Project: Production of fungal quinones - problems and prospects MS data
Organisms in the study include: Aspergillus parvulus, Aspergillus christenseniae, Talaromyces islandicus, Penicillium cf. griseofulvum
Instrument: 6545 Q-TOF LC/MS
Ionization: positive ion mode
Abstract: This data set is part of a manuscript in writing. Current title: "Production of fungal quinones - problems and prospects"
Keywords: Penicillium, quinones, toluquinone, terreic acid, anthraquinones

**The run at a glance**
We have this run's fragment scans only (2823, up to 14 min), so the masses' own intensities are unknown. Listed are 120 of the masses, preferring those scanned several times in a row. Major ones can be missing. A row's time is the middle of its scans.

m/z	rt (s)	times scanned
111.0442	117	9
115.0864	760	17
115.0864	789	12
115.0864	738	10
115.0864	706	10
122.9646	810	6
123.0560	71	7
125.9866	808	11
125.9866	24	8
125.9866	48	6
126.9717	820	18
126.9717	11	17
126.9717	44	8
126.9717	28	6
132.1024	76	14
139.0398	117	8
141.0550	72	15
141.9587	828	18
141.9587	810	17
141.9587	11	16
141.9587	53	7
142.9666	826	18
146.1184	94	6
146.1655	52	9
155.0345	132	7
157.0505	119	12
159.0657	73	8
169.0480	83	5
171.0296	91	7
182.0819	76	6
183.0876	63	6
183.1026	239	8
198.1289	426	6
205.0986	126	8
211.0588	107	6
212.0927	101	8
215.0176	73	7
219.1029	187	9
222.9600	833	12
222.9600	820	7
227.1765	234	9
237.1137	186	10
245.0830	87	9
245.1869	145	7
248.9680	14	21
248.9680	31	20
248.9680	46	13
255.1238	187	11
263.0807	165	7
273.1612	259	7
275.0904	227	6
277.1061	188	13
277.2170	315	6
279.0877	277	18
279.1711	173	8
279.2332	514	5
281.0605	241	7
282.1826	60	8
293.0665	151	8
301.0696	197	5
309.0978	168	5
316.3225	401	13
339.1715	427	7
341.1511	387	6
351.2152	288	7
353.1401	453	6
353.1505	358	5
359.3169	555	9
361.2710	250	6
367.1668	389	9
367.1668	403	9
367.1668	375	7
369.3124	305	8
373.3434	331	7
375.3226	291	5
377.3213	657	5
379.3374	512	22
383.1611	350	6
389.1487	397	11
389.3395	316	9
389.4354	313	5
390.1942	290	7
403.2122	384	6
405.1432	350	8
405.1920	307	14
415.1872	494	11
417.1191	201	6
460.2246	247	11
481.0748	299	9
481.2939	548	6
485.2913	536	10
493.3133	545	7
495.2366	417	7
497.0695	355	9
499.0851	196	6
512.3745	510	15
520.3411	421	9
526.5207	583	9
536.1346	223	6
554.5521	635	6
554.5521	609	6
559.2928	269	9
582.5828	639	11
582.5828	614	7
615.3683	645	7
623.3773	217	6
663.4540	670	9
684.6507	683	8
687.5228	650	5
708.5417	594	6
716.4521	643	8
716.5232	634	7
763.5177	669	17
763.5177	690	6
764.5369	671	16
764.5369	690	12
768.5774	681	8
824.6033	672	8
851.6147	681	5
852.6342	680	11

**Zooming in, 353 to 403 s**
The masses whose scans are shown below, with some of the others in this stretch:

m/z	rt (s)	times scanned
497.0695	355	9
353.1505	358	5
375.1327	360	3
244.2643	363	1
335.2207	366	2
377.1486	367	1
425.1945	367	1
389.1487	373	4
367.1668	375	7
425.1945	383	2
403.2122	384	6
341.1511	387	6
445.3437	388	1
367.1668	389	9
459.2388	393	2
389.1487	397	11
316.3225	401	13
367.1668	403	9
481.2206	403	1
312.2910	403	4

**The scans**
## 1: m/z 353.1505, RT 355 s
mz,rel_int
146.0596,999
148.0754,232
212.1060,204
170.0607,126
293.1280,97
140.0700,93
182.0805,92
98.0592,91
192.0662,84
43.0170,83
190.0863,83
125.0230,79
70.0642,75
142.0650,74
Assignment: C20H21N2O4+; most likely C20H20N2O4 as [M+H]+. No structure assigned. Estimated probability 0.93.
Annotated peaks:
  m/z 43.0170 C2H3O+
  m/z 70.0642 C4H8N+
  m/z 98.0592 C5H8NO+
  m/z 125.0230 C6H5O3+
  m/z 140.0700 C7H10NO2+
  m/z 142.0650 C10H8N+
  m/z 146.0596 C9H8NO+
  m/z 148.0754 C9H10NO+
  m/z 170.0607 C11H8NO+ loss of C9H13NO3
  m/z 182.0805 C9H12NO3+ loss of C11H9NO
  m/z 190.0863 C11H12NO2+ loss of C9H9NO2
  m/z 192.0662 C10H10NO3+ loss of C10H11NO
  m/z 212.1060 C14H14NO+ loss of C6H7NO3
  m/z 293.1280 C18H17N2O2+ loss of C2H4O2

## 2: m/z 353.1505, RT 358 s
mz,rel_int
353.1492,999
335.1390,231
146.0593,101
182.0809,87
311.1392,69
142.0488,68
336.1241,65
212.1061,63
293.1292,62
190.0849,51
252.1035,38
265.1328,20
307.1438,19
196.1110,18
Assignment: C20H21N2O4+; most likely C20H20N2O4 as [M+H]+. No structure assigned. Estimated probability 0.97.
Annotated peaks:
  m/z 142.0488 C6H8NO3+
  m/z 146.0593 C9H8NO+
  m/z 182.0809 C9H12NO3+ loss of C11H9NO
  m/z 190.0849 C11H12NO2+ loss of C9H9NO2
  m/z 196.1110 C14H14N+ loss of C6H7NO4
  m/z 212.1061 C14H14NO+ loss of C6H7NO3
  m/z 265.1328 C17H17N2O+ loss of C3H4O3
  m/z 293.1292 C18H17N2O2+ loss of C2H4O2
  m/z 307.1438 C19H19N2O2+ loss of CH2O2
  m/z 311.1392 C18H19N2O3+ loss of C2H2O
  m/z 335.1390 C20H19N2O3+ loss of H2O
  m/z 336.1241 C20H18NO4+ loss of NH3
  m/z 353.1492 C20H21N2O4+ (precursor)
Candidates for C20H20N2O4 [M+H]+, with the chance of each:
  12% CC(=O)C1=C(O)C2C3C4C(=O)Nc5cccc(c54)CC3C(C)(C)N2C1=O (in silico)
  88% other

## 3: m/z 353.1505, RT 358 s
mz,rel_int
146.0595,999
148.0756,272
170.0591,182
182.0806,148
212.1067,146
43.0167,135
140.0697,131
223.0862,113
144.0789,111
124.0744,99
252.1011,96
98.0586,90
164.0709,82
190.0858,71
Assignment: C20H21N2O4+; most likely C20H20N2O4 as [M+H]+. No structure assigned. Estimated probability 0.92.
Annotated peaks:
  m/z 43.0167 C2H3O+
  m/z 98.0586 C5H8NO+
  m/z 124.0744 C7H10NO+
  m/z 140.0697 C7H10NO2+
  m/z 144.0789 C10H10N+
  m/z 146.0595 C9H8NO+
  m/z 148.0756 C9H10NO+
  m/z 164.0709 C9H10NO2+ loss of C11H11NO2
  m/z 170.0591 C11H8NO+ loss of C9H13NO3
  m/z 182.0806 C9H12NO3+ loss of C11H9NO
  m/z 190.0858 C11H12NO2+ loss of C9H9NO2
  m/z 212.1067 C14H14NO+ loss of C6H7NO3
  m/z 223.0862 C14H11N2O+ loss of C6H10O3
  m/z 252.1011 C16H14NO2+ loss of C4H7NO2

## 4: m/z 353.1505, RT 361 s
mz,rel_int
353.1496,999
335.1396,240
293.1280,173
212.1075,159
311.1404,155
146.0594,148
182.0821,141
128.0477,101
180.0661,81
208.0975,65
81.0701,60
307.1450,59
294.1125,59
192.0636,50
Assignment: C20H21N2O4+; most likely C20H20N2O4 as [M+H]+. No structure assigned. Estimated probability 0.95.
Annotated peaks:
  m/z 81.0701 C6H9+
  m/z 128.0477 C9H6N+
  m/z 146.0594 C9H8NO+
  m/z 180.0661 C9H10NO3+ loss of C11H11NO
  m/z 182.0821 C9H12NO3+ loss of C11H9NO
  m/z 192.0636 C10H10NO3+ loss of C10H11NO
  m/z 208.0975 C11H14NO3+ loss of C9H7NO
  m/z 212.1075 C14H14NO+ loss of C6H7NO3
  m/z 293.1280 C18H17N2O2+ loss of C2H4O2
  m/z 294.1125 C18H16NO3+ loss of C2H5NO
  m/z 307.1450 C19H19N2O2+ loss of CH2O2
  m/z 311.1404 C18H19N2O3+ loss of C2H2O
  m/z 335.1396 C20H19N2O3+ loss of H2O
  m/z 353.1496 C20H21N2O4+ (precursor)
Candidates for C20H20N2O4 [M+H]+, with the chance of each:
  20% CC(=O)C1=C(O)C2C3C4C(=O)Nc5cccc(c54)CC3C(C)(C)N2C1=O (in silico)
  80% other

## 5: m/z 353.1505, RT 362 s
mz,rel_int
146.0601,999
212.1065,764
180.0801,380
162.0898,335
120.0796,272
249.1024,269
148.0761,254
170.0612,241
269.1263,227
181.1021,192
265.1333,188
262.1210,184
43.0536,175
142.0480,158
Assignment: C20H21N2O4+; most likely C20H20N2O4 as [M+H]+. No structure assigned. This scan alone may not settle the call. Estimated probability 0.87.
Annotated peaks:
  m/z 43.0536 C3H7+
  m/z 120.0796 C8H10N+
  m/z 142.0480 C6H8NO3+
  m/z 146.0601 C9H8NO+
  m/z 148.0761 C9H10NO+
  m/z 162.0898 C10H12NO+ loss of C10H9NO3
  m/z 180.0801 C13H10N+ loss of C7H11NO4
  m/z 181.1021 C14H13+ loss of C6H8N2O4
  m/z 212.1065 C14H14NO+ loss of C6H7NO3
  m/z 249.1024 C16H13N2O+ loss of C4H8O3
  m/z 262.1210 C18H16NO+ loss of C2H5NO3
  m/z 265.1333 C17H17N2O+ loss of C3H4O3
  m/z 269.1263 C16H17N2O2+ loss of C4H4O2

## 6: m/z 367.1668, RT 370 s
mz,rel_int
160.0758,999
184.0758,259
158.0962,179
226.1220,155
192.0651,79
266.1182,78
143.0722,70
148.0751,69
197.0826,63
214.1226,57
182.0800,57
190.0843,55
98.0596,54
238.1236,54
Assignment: C21H23N2O4+; most likely C21H22N2O4 as [M+H]+. No structure assigned. Estimated probability 0.94.
Annotated peaks:
  m/z 98.0596 C5H8NO+
  m/z 148.0751 C9H10NO+
  m/z 158.0962 C11H12N+
  m/z 160.0758 C10H10NO+
  m/z 182.0800 C9H12NO3+ loss of C12H11NO
  m/z 184.0758 C12H10NO+ loss of C9H13NO3
  m/z 190.0843 C11H12NO2+ loss of C10H11NO2
  m/z 192.0651 C10H10NO3+ loss of C11H13NO
  m/z 214.1226 C14H16NO+ loss of C7H7NO3
  m/z 226.1220 C15H16NO+ loss of C6H7NO3
  m/z 238.1236 C16H16NO+ loss of C5H7NO3
  m/z 266.1182 C17H16NO2+ loss of C4H7NO2
Candidates for C21H22N2O4 [M+H]+, with the chance of each:
  42% Speradine a, CC(=O)C1=C(O)C2C3C4C(=O)N(C)c5cccc(c54)CC3C(C)(C)N2C1=O
  58% other

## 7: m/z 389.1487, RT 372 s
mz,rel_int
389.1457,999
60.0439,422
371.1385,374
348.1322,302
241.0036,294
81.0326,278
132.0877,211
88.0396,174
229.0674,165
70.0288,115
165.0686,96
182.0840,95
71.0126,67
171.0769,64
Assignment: Comes out with scan 6, and the two masses fit one molecule, C21H22N2O4, as [M+H]+ there and [M+Na]+ here. That would make the ion C21H22N2NaO4+.
Annotated peaks:
  m/z 60.0439 C2H6NO+
  m/z 70.0288 C3H4NO+
  m/z 71.0126 C3H3O2+
  m/z 81.0326 C5H5O+
  m/z 88.0396 C3H6NO2+
  m/z 165.0686 C13H9+
  m/z 371.1385 C21H20N2NaO3+ loss of H2O
  m/z 389.1457 C21H22N2NaO4+ (precursor)

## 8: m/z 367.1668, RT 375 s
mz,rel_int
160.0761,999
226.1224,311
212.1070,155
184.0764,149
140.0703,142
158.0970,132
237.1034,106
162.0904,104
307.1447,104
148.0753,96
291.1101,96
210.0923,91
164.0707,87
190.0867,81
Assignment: C21H23N2O4+; most likely C21H22N2O4 as [M+H]+. No structure assigned. Estimated probability 0.90.
Annotated peaks:
  m/z 140.0703 C7H10NO2+
  m/z 148.0753 C9H10NO+
  m/z 158.0970 C11H12N+
  m/z 160.0761 C10H10NO+
  m/z 162.0904 C10H12NO+
  m/z 164.0707 C9H10NO2+
  m/z 184.0764 C12H10NO+ loss of C9H13NO3
  m/z 190.0867 C11H12NO2+ loss of C10H11NO2
  m/z 210.0923 C14H12NO+ loss of C7H11NO3
  m/z 212.1070 C14H14NO+ loss of C7H9NO3
  m/z 226.1224 C15H16NO+ loss of C6H7NO3
  m/z 237.1034 C15H13N2O+ loss of C6H10O3
  m/z 291.1101 C18H15N2O2+ loss of C3H8O2
  m/z 307.1447 C19H19N2O2+ loss of C2H4O2
Candidates for C21H22N2O4 [M+H]+, with the chance of each:
  42% Speradine a, CC(=O)C1=C(O)C2C3C4C(=O)N(C)c5cccc(c54)CC3C(C)(C)N2C1=O
  58% other

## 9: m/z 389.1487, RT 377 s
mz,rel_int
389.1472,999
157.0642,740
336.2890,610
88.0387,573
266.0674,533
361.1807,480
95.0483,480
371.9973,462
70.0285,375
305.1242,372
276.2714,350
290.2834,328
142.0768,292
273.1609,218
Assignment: Elutes with scan 6, and together they fit one molecule, C21H22N2O4, as [M+H]+ there and [M+Na]+ here. The ion is then C21H22N2NaO4+.
Annotated peaks:
  m/z 70.0285 C3H4NO+
  m/z 88.0387 C3H6NO2+
  m/z 95.0483 C6H7O+
  m/z 157.0642 C11H9O+
  m/z 305.1242 C17H18N2NaO2+ loss of C4H4O2
  m/z 389.1472 C21H22N2NaO4+ (precursor)

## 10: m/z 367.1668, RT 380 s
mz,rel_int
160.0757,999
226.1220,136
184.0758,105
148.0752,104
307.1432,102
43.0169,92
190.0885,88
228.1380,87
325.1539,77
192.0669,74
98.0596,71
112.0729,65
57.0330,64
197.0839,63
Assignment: C21H23N2O4+; most likely C21H22N2O4 as [M+H]+. No structure assigned. Estimated probability 0.91.
Annotated peaks:
  m/z 43.0169 C2H3O+
  m/z 57.0330 C3H5O+
  m/z 98.0596 C5H8NO+
  m/z 148.0752 C9H10NO+
  m/z 160.0757 C10H10NO+
  m/z 184.0758 C12H10NO+ loss of C9H13NO3
  m/z 226.1220 C15H16NO+ loss of C6H7NO3
  m/z 228.1380 C15H18NO+ loss of C6H5NO3
  m/z 307.1432 C19H19N2O2+ loss of C2H4O2
  m/z 325.1539 C19H21N2O3+ loss of C2H2O
Candidates for C21H22N2O4 [M+H]+, with the chance of each:
  42% Speradine a, CC(=O)C1=C(O)C2C3C4C(=O)N(C)c5cccc(c54)CC3C(C)(C)N2C1=O
  58% other

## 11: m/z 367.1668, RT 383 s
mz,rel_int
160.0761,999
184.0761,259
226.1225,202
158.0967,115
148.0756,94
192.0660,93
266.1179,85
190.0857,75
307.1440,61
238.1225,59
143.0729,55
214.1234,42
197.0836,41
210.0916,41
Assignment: C21H23N2O4+; most likely C21H22N2O4 as [M+H]+. No structure assigned. Estimated probability 0.96.
Annotated peaks:
  m/z 148.0756 C9H10NO+
  m/z 158.0967 C11H12N+
  m/z 160.0761 C10H10NO+
  m/z 184.0761 C12H10NO+ loss of C9H13NO3
  m/z 190.0857 C11H12NO2+ loss of C10H11NO2
  m/z 192.0660 C10H10NO3+ loss of C11H13NO
  m/z 210.0916 C14H12NO+ loss of C7H11NO3
  m/z 214.1234 C14H16NO+ loss of C7H7NO3
  m/z 226.1225 C15H16NO+ loss of C6H7NO3
  m/z 238.1225 C16H16NO+ loss of C5H7NO3
  m/z 266.1179 C17H16NO2+ loss of C4H7NO2
  m/z 307.1440 C19H19N2O2+ loss of C2H4O2
Candidates for C21H22N2O4 [M+H]+, with the chance of each:
  42% Speradine a, CC(=O)C1=C(O)C2C3C4C(=O)N(C)c5cccc(c54)CC3C(C)(C)N2C1=O
  58% other

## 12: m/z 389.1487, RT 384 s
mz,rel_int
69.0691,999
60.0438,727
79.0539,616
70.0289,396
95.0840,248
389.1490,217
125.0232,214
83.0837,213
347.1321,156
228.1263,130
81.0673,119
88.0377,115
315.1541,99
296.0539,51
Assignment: C21H22N2NaO4+; most likely C21H22N2O4 as [M+Na]+. No structure assigned. Estimated probability 0.90. Likely class: Isoindoles and derivatives. Another ion of the same compound would help confirm this.
Annotated peaks:
  m/z 60.0438 C2H6NO+
  m/z 69.0691 C5H9+
  m/z 70.0289 C3H4NO+
  m/z 79.0539 C6H7+
  m/z 83.0837 C6H11+
  m/z 88.0377 C3H6NO2+
  m/z 125.0232 C6H5O3+
  m/z 347.1321 C19H20N2NaO3+ loss of C2H2O
  m/z 389.1490 C21H22N2NaO4+ (precursor)

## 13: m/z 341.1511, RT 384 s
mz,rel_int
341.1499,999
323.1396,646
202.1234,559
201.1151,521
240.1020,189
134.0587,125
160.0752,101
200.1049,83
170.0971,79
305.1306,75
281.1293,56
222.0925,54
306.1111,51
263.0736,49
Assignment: C19H21N2O4+; most likely C19H20N2O4 as [M+H]+. No structure assigned. Estimated probability 0.95.
Annotated peaks:
  m/z 134.0587 C8H8NO+
  m/z 160.0752 C10H10NO+ loss of C9H11NO3
  m/z 170.0971 C12H12N+ loss of C7H9NO4
  m/z 200.1049 C13H14NO+ loss of C6H7NO3
  m/z 202.1234 C13H16NO+ loss of C6H5NO3
  m/z 222.0925 C15H12NO+ loss of C4H9NO3
  m/z 240.1020 C15H14NO2+ loss of C4H7NO2
  m/z 281.1293 C17H17N2O2+ loss of C2H4O2
  m/z 306.1111 C19H16NO3+ loss of H2O + NH3
  m/z 323.1396 C19H19N2O3+ loss of H2O
  m/z 341.1499 C19H21N2O4+ (precursor)
Candidates for C19H20N2O4 [M+H]+, with the chance of each:
  22% CC(=O)C1=C(O)C2C3C(=O)c4c(N)cccc4CC3C(C)(C)N2C1=O (in silico)
  78% other

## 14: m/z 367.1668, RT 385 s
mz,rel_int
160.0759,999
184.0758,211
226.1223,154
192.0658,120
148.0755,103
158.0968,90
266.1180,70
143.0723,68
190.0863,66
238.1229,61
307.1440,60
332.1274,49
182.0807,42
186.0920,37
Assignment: C21H23N2O4+; most likely C21H22N2O4 as [M+H]+. No structure assigned. Estimated probability 0.96.
Annotated peaks:
  m/z 148.0755 C9H10NO+
  m/z 158.0968 C11H12N+
  m/z 160.0759 C10H10NO+
  m/z 182.0807 C9H12NO3+ loss of C12H11NO
  m/z 184.0758 C12H10NO+ loss of C9H13NO3
  m/z 190.0863 C11H12NO2+ loss of C10H11NO2
  m/z 192.0658 C10H10NO3+ loss of C11H13NO
  m/z 226.1223 C15H16NO+ loss of C6H7NO3
  m/z 238.1229 C16H16NO+ loss of C5H7NO3
  m/z 266.1180 C17H16NO2+ loss of C4H7NO2
  m/z 307.1440 C19H19N2O2+ loss of C2H4O2
  m/z 332.1274 C21H18NO3+ loss of H2O + NH3
Candidates for C21H22N2O4 [M+H]+, with the chance of each:
  42% Speradine a, CC(=O)C1=C(O)C2C3C4C(=O)N(C)c5cccc(c54)CC3C(C)(C)N2C1=O
  58% other

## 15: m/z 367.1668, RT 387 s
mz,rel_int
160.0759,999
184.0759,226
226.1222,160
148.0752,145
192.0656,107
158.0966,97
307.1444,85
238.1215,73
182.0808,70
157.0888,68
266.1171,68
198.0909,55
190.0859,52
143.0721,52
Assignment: C21H23N2O4+; most likely C21H22N2O4 as [M+H]+. No structure assigned. Estimated probability 0.95.
Annotated peaks:
  m/z 148.0752 C9H10NO+
  m/z 158.0966 C11H12N+
  m/z 160.0759 C10H10NO+
  m/z 182.0808 C9H12NO3+ loss of C12H11NO
  m/z 184.0759 C12H10NO+ loss of C9H13NO3
  m/z 190.0859 C11H12NO2+ loss of C10H11NO2
  m/z 192.0656 C10H10NO3+ loss of C11H13NO
  m/z 198.0909 C13H12NO+ loss of C8H11NO3
  m/z 226.1222 C15H16NO+ loss of C6H7NO3
  m/z 238.1215 C16H16NO+ loss of C5H7NO3
  m/z 266.1171 C17H16NO2+ loss of C4H7NO2
  m/z 307.1444 C19H19N2O2+ loss of C2H4O2
Candidates for C21H22N2O4 [M+H]+, with the chance of each:
  42% Speradine a, CC(=O)C1=C(O)C2C3C4C(=O)N(C)c5cccc(c54)CC3C(C)(C)N2C1=O
  58% other

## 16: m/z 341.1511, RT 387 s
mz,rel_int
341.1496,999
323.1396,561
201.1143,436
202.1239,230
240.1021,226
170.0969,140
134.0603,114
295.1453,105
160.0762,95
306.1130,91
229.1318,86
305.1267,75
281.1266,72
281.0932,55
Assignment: C19H21N2O4+; most likely C19H20N2O4 as [M+H]+. No structure assigned. Estimated probability 0.96.
Annotated peaks:
  m/z 134.0603 C8H8NO+
  m/z 160.0762 C10H10NO+ loss of C9H11NO3
  m/z 170.0969 C12H12N+ loss of C7H9NO4
  m/z 229.1318 C14H17N2O+ loss of C5H4O3
  m/z 240.1021 C15H14NO2+ loss of C4H7NO2
  m/z 281.0932 C16H13N2O3+ loss of C3H8O
  m/z 281.1266 C17H17N2O2+ loss of C2H4O2
  m/z 295.1453 C18H19N2O2+ loss of CH2O2
  m/z 305.1267 C19H17N2O2+ loss of 2 H2O
  m/z 306.1130 C19H16NO3+ loss of H2O + NH3
  m/z 323.1396 C19H19N2O3+ loss of H2O
  m/z 341.1496 C19H21N2O4+ (precursor)
Candidates for C19H20N2O4 [M+H]+, with the chance of each:
  22% CC(=O)C1=C(O)C2C3C(=O)c4c(N)cccc4CC3C(C)(C)N2C1=O (in silico)
  78% other

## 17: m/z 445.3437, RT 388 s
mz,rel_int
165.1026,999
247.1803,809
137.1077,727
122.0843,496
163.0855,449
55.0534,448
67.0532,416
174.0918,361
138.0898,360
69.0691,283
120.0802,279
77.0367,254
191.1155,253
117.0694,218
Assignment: Candidate ion formulas, none certain: C27H45N2O3+ 0.54. The first would be C27H44N2O3 as [M+H]+. If C27H45N2O3+: assigned ions: 247.1803 C15H23N2O+, 191.1155 C11H15N2O+, 174.0918 C11H12NO+, 165.1026 C9H13N2O+, 163.0855 C9H11N2O+, 138.0898 C8H12NO+, 137.1077 C8H13N2+, 120.0802 C8H10N+, 117.0694 C9H9+, 69.0691 C5H9+, 67.0532 C5H7+, 55.0534 C4H7+.

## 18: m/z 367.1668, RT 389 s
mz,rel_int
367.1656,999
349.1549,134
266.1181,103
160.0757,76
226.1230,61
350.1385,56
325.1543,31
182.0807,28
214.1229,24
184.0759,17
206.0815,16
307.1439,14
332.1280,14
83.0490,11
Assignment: C21H23N2O4+; most likely C21H22N2O4 as [M+H]+. No structure assigned. Estimated probability 0.96. Likely class: Isoindoles and derivatives.
Annotated peaks:
  m/z 83.0490 C5H7O+
  m/z 160.0757 C10H10NO+
  m/z 182.0807 C9H12NO3+ loss of C12H11NO
  m/z 184.0759 C12H10NO+ loss of C9H13NO3
  m/z 206.0815 C11H12NO3+ loss of C10H11NO
  m/z 214.1229 C14H16NO+ loss of C7H7NO3
  m/z 226.1230 C15H16NO+ loss of C6H7NO3
  m/z 266.1181 C17H16NO2+ loss of C4H7NO2
  m/z 307.1439 C19H19N2O2+ loss of C2H4O2
  m/z 325.1543 C19H21N2O3+ loss of C2H2O
  m/z 332.1280 C21H18NO3+ loss of H2O + NH3
  m/z 349.1549 C21H21N2O3+ loss of H2O
  m/z 350.1385 C21H20NO4+ loss of NH3
  m/z 367.1656 C21H23N2O4+ (precursor)
Candidates for C21H22N2O4 [M+H]+, with the chance of each:
  40% Speradine a, CC(=O)C1=C(O)C2C3C4C(=O)N(C)c5cccc(c54)CC3C(C)(C)N2C1=O
  60% other

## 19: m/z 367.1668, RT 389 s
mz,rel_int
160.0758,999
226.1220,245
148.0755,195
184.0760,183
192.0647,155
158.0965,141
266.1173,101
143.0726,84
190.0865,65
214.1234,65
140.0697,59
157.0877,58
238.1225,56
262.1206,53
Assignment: C21H23N2O4+; most likely C21H22N2O4 as [M+H]+. No structure assigned. Estimated probability 0.94.
Annotated peaks:
  m/z 140.0697 C7H10NO2+
  m/z 148.0755 C9H10NO+
  m/z 158.0965 C11H12N+
  m/z 160.0758 C10H10NO+
  m/z 184.0760 C12H10NO+ loss of C9H13NO3
  m/z 190.0865 C11H12NO2+ loss of C10H11NO2
  m/z 192.0647 C10H10NO3+ loss of C11H13NO
  m/z 214.1234 C14H16NO+ loss of C7H7NO3
  m/z 226.1220 C15H16NO+ loss of C6H7NO3
  m/z 238.1225 C16H16NO+ loss of C5H7NO3
  m/z 262.1206 C18H16NO+ loss of C3H7NO3
  m/z 266.1173 C17H16NO2+ loss of C4H7NO2
Candidates for C21H22N2O4 [M+H]+, with the chance of each:
  42% Speradine a, CC(=O)C1=C(O)C2C3C4C(=O)N(C)c5cccc(c54)CC3C(C)(C)N2C1=O
  58% other

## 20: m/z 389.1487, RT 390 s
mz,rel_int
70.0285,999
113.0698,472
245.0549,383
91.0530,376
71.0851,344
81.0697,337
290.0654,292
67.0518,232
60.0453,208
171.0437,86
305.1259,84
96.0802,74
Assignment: C21H22N2NaO4+; most likely C21H22N2O4 as [M+Na]+. No structure assigned. Estimated probability 0.91. Likely class: Isoindoles and derivatives. Another ion of the same compound would help confirm this.
Annotated peaks:
  m/z 60.0453 C2H6NO+
  m/z 70.0285 C3H4NO+
  m/z 71.0851 C5H11+
  m/z 81.0697 C6H9+
  m/z 91.0530 C7H7+
  m/z 96.0802 C6H10N+
  m/z 113.0698 C5H9N2O+
  m/z 171.0437 C11H7O2+

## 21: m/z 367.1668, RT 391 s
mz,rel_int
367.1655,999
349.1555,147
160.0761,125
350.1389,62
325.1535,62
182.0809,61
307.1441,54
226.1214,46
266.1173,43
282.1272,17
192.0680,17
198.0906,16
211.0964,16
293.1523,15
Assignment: C21H23N2O4+; most likely C21H22N2O4 as [M+H]+. No structure assigned. Estimated probability 0.93. Likely class: Isoindoles and derivatives.
Annotated peaks:
  m/z 160.0761 C10H10NO+
  m/z 182.0809 C9H12NO3+ loss of C12H11NO
  m/z 198.0906 C13H12NO+ loss of C8H11NO3
  m/z 211.0964 C11H15O4+ loss of C10H8N2
  m/z 226.1214 C15H16NO+ loss of C6H7NO3
  m/z 266.1173 C17H16NO2+ loss of C4H7NO2
  m/z 293.1523 C20H21O2+ loss of CH2N2O2
  m/z 307.1441 C19H19N2O2+ loss of C2H4O2
  m/z 325.1535 C19H21N2O3+ loss of C2H2O
  m/z 349.1555 C21H21N2O3+ loss of H2O
  m/z 350.1389 C21H20NO4+ loss of NH3
  m/z 367.1655 C21H23N2O4+ (precursor)
Candidates for C21H22N2O4 [M+H]+, with the chance of each:
  39% Speradine a, CC(=O)C1=C(O)C2C3C4C(=O)N(C)c5cccc(c54)CC3C(C)(C)N2C1=O
  61% other

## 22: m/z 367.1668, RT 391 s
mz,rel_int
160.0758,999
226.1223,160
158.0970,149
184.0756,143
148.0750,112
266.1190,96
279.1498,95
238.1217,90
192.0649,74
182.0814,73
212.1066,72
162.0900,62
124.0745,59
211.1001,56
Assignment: C21H23N2O4+; most likely C21H22N2O4 as [M+H]+. No structure assigned. Estimated probability 0.93.
Annotated peaks:
  m/z 124.0745 C7H10NO+
  m/z 148.0750 C9H10NO+
  m/z 158.0970 C11H12N+
  m/z 160.0758 C10H10NO+
  m/z 162.0900 C10H12NO+
  m/z 182.0814 C9H12NO3+ loss of C12H11NO
  m/z 184.0756 C12H10NO+ loss of C9H13NO3
  m/z 192.0649 C10H10NO3+ loss of C11H13NO
  m/z 212.1066 C14H14NO+ loss of C7H9NO3
  m/z 226.1223 C15H16NO+ loss of C6H7NO3
  m/z 238.1217 C16H16NO+ loss of C5H7NO3
  m/z 266.1190 C17H16NO2+ loss of C4H7NO2
  m/z 279.1498 C18H19N2O+ loss of C3H4O3
Candidates for C21H22N2O4 [M+H]+, with the chance of each:
  42% Speradine a, CC(=O)C1=C(O)C2C3C4C(=O)N(C)c5cccc(c54)CC3C(C)(C)N2C1=O
  58% other

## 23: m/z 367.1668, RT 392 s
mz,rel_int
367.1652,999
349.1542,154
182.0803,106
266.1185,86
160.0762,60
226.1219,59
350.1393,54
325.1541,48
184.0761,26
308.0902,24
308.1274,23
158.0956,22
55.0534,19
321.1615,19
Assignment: C21H23N2O4+; most likely C21H22N2O4 as [M+H]+. No structure assigned. Estimated probability 0.94. Likely class: Isoindoles and derivatives.
Annotated peaks:
  m/z 55.0534 C4H7+
  m/z 158.0956 C11H12N+
  m/z 160.0762 C10H10NO+
  m/z 182.0803 C9H12NO3+ loss of C12H11NO
  m/z 184.0761 C12H10NO+ loss of C9H13NO3
  m/z 226.1219 C15H16NO+ loss of C6H7NO3
  m/z 266.1185 C17H16NO2+ loss of C4H7NO2
  m/z 308.0902 C18H14NO4+ loss of C3H9N
  m/z 308.1274 C19H18NO3+ loss of C2H5NO
  m/z 321.1615 C20H21N2O2+ loss of CH2O2
  m/z 325.1541 C19H21N2O3+ loss of C2H2O
  m/z 349.1542 C21H21N2O3+ loss of H2O
  m/z 350.1393 C21H20NO4+ loss of NH3
  m/z 367.1652 C21H23N2O4+ (precursor)
Candidates for C21H22N2O4 [M+H]+, with the chance of each:
  39% Speradine a, CC(=O)C1=C(O)C2C3C4C(=O)N(C)c5cccc(c54)CC3C(C)(C)N2C1=O
  61% other

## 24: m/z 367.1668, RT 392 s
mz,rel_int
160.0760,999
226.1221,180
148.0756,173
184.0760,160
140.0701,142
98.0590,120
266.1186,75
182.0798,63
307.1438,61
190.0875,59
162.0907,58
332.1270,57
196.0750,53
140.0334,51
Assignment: C21H23N2O4+; most likely C21H22N2O4 as [M+H]+. No structure assigned. Estimated probability 0.91.
Annotated peaks:
  m/z 98.0590 C5H8NO+
  m/z 140.0334 C6H6NO3+
  m/z 140.0701 C7H10NO2+
  m/z 148.0756 C9H10NO+
  m/z 160.0760 C10H10NO+
  m/z 162.0907 C10H12NO+
  m/z 182.0798 C9H12NO3+ loss of C12H11NO
  m/z 184.0760 C12H10NO+ loss of C9H13NO3
  m/z 196.0750 C13H10NO+ loss of C8H13NO3
  m/z 226.1221 C15H16NO+ loss of C6H7NO3
  m/z 266.1186 C17H16NO2+ loss of C4H7NO2
  m/z 307.1438 C19H19N2O2+ loss of C2H4O2
  m/z 332.1270 C21H18NO3+ loss of H2O + NH3
Candidates for C21H22N2O4 [M+H]+, with the chance of each:
  42% Speradine a, CC(=O)C1=C(O)C2C3C4C(=O)N(C)c5cccc(c54)CC3C(C)(C)N2C1=O
  58% other

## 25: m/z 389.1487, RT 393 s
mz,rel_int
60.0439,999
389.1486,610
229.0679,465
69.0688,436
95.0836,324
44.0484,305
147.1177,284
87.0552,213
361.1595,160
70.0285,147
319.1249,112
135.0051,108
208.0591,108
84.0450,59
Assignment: C21H22N2NaO4+; most likely C21H22N2O4 as [M+Na]+. No structure assigned. Estimated probability 0.90. Likely class: Isoindoles and derivatives. Another ion of the same compound would help confirm this.
Annotated peaks:
  m/z 44.0484 C2H6N+
  m/z 60.0439 C2H6NO+
  m/z 69.0688 C5H9+
  m/z 70.0285 C3H4NO+
  m/z 84.0450 C4H6NO+
  m/z 87.0552 C3H7N2O+
  m/z 135.0051 C5H4NaO3+
  m/z 147.1177 C11H15+
  m/z 389.1486 C21H22N2NaO4+ (precursor)

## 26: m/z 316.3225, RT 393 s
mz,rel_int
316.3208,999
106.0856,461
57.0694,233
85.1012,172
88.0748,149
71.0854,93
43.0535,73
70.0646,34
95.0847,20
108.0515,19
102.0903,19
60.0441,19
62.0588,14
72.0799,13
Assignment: Composition C19H42NO2+; not identified further. Estimated probability 1.00.
Annotated peaks:
  m/z 43.0535 C3H7+
  m/z 57.0694 C4H9+
  m/z 71.0854 C5H11+
  m/z 85.1012 C6H13+
  m/z 95.0847 C7H11+
  m/z 316.3208 C19H42NO2+ (precursor)

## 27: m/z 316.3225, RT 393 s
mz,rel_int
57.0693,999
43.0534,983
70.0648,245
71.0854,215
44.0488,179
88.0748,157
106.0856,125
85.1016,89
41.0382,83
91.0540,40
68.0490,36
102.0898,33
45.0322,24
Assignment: C19H42NO2+; most likely C19H41NO2 as [M+H]+. No structure assigned. Estimated probability 0.94. Likely class: Organonitrogen compounds.
Annotated peaks:
  m/z 41.0382 C3H5+
  m/z 43.0534 C3H7+
  m/z 44.0488 C2H6N+
  m/z 57.0693 C4H9+
  m/z 70.0648 C4H8N+
  m/z 71.0854 C5H11+
  m/z 85.1016 C6H13+
  m/z 88.0748 C4H10NO+
  m/z 106.0856 C4H12NO2+
Candidates for C19H41NO2 [M+H]+, with the chance of each:
  44% 2-[2-hydroxyethyl(pentadecyl)amino]ethanol, CCCCCCCCCCCCCCCN(CCO)CCO
  4% 2-[2-hydroxyethyl(13-methyltetradecyl)amino]ethanol, CC(C)CCCCCCCCCCCCN(CCO)CCO
  52% other

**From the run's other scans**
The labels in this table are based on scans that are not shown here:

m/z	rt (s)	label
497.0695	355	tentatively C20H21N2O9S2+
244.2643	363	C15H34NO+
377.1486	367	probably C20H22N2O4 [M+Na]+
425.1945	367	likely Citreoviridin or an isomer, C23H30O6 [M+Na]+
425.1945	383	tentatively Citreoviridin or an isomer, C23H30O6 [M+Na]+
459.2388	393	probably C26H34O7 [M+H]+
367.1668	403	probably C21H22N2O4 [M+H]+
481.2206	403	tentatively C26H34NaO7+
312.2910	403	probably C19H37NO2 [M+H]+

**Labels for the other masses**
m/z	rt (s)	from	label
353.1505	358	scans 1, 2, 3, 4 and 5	probably C20H20N2O4 [M+H]+
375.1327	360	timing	probably [M+Na]+ of the molecule that gives 353.1505 (C20H20N2O4)
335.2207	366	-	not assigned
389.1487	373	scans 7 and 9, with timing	probably [M+Na]+ of the molecule that gives 367.1668 (C21H22N2O4)
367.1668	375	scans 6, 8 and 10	probably C21H22N2O4 [M+H]+
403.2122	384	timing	probably [M+H]+ of the molecule that gives 425.1945 (tentatively Citreoviridin or an isomer)
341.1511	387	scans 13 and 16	probably C19H20N2O4 [M+H]+
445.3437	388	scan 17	not assigned
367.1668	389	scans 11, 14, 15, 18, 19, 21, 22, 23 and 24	probably C21H22N2O4 [M+H]+
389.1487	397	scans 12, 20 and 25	probably C21H22N2O4 [M+Na]+
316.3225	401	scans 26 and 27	probably C19H41NO2 [M+H]+

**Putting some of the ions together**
- At 358 s, 2 masses probably come from one molecule, C20H20N2O4: 353.1505 [M+H]+ and 375.1327 [M+Na]+.
- At 375 s, 2 masses probably come from one molecule, C21H22N2O4: 367.1668 [M+H]+ and 389.1487 [M+Na]+.
- At 383 s, 2 masses probably come from one molecule, tentatively Citreoviridin or an isomer (C23H30O6): 425.1945 [M+Na]+ and 403.2122 [M+H]+.